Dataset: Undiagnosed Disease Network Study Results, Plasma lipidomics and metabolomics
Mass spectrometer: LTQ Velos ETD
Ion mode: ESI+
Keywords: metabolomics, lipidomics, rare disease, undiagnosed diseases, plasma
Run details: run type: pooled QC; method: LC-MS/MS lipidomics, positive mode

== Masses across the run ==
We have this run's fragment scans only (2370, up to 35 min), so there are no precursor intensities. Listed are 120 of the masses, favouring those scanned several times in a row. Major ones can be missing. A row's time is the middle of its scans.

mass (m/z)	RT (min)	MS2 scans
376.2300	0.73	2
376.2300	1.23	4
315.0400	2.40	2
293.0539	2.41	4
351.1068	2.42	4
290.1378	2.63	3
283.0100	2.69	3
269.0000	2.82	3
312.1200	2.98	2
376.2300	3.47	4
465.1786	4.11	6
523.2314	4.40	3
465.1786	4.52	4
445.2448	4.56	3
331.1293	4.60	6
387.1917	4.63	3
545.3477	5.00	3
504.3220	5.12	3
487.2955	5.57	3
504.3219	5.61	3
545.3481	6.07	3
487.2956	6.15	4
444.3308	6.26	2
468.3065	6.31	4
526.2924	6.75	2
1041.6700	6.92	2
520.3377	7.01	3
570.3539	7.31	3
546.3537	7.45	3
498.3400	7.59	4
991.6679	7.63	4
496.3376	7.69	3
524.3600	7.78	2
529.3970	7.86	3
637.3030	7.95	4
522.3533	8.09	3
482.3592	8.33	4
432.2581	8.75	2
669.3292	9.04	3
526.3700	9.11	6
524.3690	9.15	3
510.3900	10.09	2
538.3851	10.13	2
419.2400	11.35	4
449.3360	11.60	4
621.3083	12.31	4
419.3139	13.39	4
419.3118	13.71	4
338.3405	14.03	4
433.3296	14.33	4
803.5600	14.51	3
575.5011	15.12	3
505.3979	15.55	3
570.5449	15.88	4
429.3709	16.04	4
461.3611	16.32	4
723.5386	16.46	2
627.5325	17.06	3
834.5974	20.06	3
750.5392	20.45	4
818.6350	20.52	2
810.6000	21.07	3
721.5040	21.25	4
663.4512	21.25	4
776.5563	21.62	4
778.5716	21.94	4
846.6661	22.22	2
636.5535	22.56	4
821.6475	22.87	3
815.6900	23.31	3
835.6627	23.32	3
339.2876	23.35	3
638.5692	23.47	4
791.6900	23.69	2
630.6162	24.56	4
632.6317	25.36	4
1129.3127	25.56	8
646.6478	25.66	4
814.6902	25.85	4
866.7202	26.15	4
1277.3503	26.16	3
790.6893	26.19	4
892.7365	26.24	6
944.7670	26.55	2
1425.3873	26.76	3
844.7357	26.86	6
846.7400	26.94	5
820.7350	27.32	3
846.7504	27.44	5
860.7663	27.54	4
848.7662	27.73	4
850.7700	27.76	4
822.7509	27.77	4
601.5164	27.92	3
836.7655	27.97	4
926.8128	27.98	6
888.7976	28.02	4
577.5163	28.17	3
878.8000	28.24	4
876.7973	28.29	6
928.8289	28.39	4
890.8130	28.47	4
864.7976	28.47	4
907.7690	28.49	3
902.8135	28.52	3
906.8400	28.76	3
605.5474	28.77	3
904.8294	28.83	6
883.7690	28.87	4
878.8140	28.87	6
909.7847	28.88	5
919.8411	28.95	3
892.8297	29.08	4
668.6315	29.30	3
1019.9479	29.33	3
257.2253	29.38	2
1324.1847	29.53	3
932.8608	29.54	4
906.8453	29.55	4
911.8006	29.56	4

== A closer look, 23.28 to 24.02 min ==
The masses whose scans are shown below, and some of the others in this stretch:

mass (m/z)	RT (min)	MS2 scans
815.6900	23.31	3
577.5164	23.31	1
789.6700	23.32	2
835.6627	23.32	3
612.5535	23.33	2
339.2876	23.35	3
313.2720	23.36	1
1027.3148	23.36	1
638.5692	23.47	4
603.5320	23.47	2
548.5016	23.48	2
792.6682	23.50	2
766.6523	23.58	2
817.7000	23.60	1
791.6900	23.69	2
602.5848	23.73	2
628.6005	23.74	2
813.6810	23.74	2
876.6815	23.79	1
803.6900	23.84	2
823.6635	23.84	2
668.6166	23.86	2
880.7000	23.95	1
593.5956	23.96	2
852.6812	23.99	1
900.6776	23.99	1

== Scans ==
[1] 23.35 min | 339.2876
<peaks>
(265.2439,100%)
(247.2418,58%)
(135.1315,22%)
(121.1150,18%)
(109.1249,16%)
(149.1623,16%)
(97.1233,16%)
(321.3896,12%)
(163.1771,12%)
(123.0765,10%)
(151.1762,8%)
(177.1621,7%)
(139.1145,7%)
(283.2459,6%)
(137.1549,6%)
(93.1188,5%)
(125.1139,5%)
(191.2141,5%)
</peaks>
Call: The ion is C21H39O3+. This scan alone may not settle the call.

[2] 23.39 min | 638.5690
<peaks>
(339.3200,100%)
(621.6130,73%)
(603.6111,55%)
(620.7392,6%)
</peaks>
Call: Ion formula probably C39H76NO5+. This scan alone may not settle the call. Some main peaks are unassigned, so the spectrum may be mixed.

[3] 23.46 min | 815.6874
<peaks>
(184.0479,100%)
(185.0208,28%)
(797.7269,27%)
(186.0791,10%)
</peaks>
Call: Ion formula probably C47H94N2O6P+. What was isolated is the M+2 isotope of that ion.

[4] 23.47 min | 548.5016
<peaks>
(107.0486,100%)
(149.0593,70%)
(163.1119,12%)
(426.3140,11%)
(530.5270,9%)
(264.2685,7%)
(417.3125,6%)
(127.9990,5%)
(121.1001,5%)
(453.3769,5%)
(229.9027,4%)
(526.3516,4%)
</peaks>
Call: [M+NH4]+ of C35H62O3; probably Irganox 1076, CCCCCCCCCCCCCCCCCCOC(=O)CCc1cc(C(C)(C)C)c(O)c(C(C)(C)C)c1 or a near isomer. Likely class: Fatty Acyls.
Chance of each structure for C35H62O3 [M+NH4]+: Irganox 1076, CCCCCCCCCCCCCCCCCCOC(=O)CCc1cc(C(C)(C)C)c(O)c(C(C)(C)C)c1, p=0.39; docosyl 3-(3-tert-butyl-4-hydroxyphenyl)propanoate, CCCCCCCCCCCCCCCCCCCCCCOC(=O)CCc1ccc(O)c(C(C)(C)C)c1, p=0.13; hexacosyl 3-(4-hydroxyphenyl)propanoate, CCCCCCCCCCCCCCCCCCCCCCCCCCOC(=O)CCc1ccc(O)cc1, p=0.07; CCCCCCCCCCCCCCC(CCC)OC(=O)CCc1cc(C(C)(C)C)c(O)c(C(C)(C)C)c1, p=0.04; CCCCCCCCCCCC(CCCCCC)OC(=O)CCc1cc(C(C)(C)C)c(O)c(C(C)(C)C)c1, p=0.04; not listed, p=0.33
Peak formulas, by exact mass: 264.2685: C18H34N+; 163.1119: C11H15O+; 149.0593: C9H9O2+; 121.1001: C9H13+; 107.0486: C7H7O+

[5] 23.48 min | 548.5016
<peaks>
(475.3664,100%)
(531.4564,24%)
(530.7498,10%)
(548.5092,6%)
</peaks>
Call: The ion is C35H66NO3+. This scan alone may not settle the call. Some main peaks are unassigned, so the spectrum may be mixed.

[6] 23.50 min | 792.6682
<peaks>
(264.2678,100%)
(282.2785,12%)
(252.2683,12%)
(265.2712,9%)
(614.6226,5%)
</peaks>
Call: Probably HexCer 42:2;O2, C48H91NO8, as [M+H-H2O]+.
Peak formulas, by exact mass: 614.6226: C42H80NO+; 282.2785: C18H36NO+; 264.2678: C18H34N+; 252.2683: C17H34N+

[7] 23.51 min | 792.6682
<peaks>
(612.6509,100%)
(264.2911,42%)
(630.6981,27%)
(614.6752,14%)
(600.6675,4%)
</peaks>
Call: The ion is C48H90NO7+. This scan alone may not settle the call.

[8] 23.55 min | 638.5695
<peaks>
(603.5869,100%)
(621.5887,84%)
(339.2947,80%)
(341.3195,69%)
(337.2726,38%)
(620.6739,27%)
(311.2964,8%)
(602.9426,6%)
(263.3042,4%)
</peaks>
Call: The ion is C39H76NO5+. This scan alone may not settle the call.

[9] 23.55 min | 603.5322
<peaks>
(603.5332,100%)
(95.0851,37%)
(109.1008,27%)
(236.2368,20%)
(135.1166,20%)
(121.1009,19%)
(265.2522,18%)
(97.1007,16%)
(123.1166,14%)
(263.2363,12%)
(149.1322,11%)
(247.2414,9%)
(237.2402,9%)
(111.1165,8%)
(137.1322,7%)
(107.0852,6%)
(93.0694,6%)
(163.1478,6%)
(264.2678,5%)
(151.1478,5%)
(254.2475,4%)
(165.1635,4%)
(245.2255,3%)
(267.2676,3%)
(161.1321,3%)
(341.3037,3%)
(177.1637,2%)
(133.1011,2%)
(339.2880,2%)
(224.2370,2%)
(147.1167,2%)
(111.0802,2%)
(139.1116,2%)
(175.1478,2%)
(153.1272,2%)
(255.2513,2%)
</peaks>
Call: Likely formula C39H72O5 ([M+H-H2O]+, ion C39H71O4+). Likely class: Glycerolipids.
Peak formulas, by exact mass: 603.5332: C39H71O4+ precursor; 341.3037: C21H41O3+; 339.2880: C21H39O3+; 267.2676: C18H35O+; 265.2522: C18H33O+; 263.2363: C18H31O+; 247.2414: C18H31+; 245.2255: C18H29+; 177.1637: C13H21+; 175.1478: C13H19+; 165.1635: C12H21+; 163.1478: C12H19+; 161.1321: C12H17+; 153.1272: C10H17O+; 151.1478: C11H19+; 149.1322: C11H17+; 147.1167: C11H15+; 139.1116: C9H15O+; 137.1322: C10H17+; 135.1166: C10H15+; 133.1011: C10H13+; 123.1166: C9H15+; 121.1009: C9H13+; 111.1165: C8H15+; 111.0802: C7H11O+; 109.1008: C8H13+; 107.0852: C8H11+; 97.1007: C7H13+; 95.0851: C7H11+; 93.0694: C7H9+

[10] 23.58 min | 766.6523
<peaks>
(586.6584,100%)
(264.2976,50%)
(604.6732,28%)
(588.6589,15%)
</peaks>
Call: The ion is C46H88NO7+. This scan alone may not settle the call.

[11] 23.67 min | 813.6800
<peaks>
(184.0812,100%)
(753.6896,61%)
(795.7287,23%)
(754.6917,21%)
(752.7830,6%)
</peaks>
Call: The ion is C47H94N2O6P+. This scan alone may not settle the call.

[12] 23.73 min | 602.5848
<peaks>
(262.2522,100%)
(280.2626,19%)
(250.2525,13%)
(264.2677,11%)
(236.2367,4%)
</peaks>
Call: The ion is C40H76NO2+. Likely class: Fatty Acyls.
Peak formulas, by exact mass: 280.2626: C18H34NO+; 264.2677: C18H34N+; 262.2522: C18H32N+; 250.2525: C17H32N+; 236.2367: C16H30N+

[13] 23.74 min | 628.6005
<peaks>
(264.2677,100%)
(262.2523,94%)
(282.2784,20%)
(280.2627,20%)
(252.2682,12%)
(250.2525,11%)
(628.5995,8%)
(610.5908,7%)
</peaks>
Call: Lipid: Cer 42:3;O2 (C42H79NO3, [M+H-H2O]+). Sum composition; the individual chains are not resolved.
Peak formulas, by exact mass: 628.5995: C42H78NO2+ precursor; 610.5908: C42H76NO+; 282.2784: C18H36NO+; 280.2627: C18H34NO+; 264.2677: C18H34N+; 262.2523: C18H32N+; 252.2682: C17H34N+; 250.2525: C17H32N+

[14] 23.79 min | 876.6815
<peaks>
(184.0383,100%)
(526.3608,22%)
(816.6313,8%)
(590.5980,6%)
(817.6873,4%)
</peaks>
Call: Likely formula C52H94NO7P ([M+H]+, ion C52H95NO7P+). This scan alone may not settle the call.
Peak formulas, by exact mass: 184.0383: C11H6NO2+

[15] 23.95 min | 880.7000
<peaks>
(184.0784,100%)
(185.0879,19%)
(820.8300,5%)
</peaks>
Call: Ion formula probably C52H97NO7P+. What was isolated is the M+2 isotope of that ion.

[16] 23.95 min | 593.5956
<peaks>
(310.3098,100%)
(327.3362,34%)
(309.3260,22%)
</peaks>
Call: [M+H]+ of C38H76N2O2; probably CCCCCCCCCCCCCCCCCC(=O)NCCNC(=O)CCCCCCCCCCCCCCCCC or a near isomer.
Peak formulas, by exact mass: 327.3362: C20H43N2O+; 310.3098: C20H40NO+; 309.3260: C20H41N2+

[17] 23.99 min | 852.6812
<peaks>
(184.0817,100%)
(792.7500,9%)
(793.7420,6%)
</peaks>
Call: Ion formula probably C50H95NO7P+. This scan alone may not settle the call.

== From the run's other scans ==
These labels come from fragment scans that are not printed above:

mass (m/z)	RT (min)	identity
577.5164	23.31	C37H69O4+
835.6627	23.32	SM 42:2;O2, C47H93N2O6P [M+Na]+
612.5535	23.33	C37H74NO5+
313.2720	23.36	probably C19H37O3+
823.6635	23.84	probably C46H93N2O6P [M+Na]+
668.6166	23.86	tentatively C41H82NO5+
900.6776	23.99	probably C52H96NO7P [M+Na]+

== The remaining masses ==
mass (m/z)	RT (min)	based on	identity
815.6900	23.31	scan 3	perhaps an isotope peak of C47H94N2O6P+
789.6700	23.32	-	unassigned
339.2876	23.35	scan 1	probably C21H39O3+
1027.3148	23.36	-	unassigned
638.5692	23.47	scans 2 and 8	tentatively C39H76NO5+ (the spectrum may be mixed)
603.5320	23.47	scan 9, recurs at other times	probably C39H72O5 [M+H-H2O]+ (perhaps background, or a peak's tail)
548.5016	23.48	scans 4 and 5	likely Irganox 1076 or an isomer, C35H62O3 [M+NH4]+, usually a lab contaminant
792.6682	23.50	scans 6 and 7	likely HexCer 42:2;O2, C48H91NO8 [M+H-H2O]+
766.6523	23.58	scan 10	probably C46H88NO7+
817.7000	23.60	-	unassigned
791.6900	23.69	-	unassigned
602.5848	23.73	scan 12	C40H76NO2+
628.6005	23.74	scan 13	Cer 42:3;O2, C42H79NO3 [M+H-H2O]+
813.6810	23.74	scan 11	probably C47H94N2O6P+
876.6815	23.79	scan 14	probably C52H94NO7P [M+H]+
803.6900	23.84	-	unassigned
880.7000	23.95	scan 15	perhaps an isotope peak of C52H97NO7P+
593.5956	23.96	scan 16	likely CCCCCCCCCCCCCCCCCC(=O)NCCNC(=O)CCCCCCCCCCCCCCCCC or an isomer, C38H76N2O2 [M+H]+, usually a lab contaminant
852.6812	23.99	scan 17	tentatively C50H95NO7P+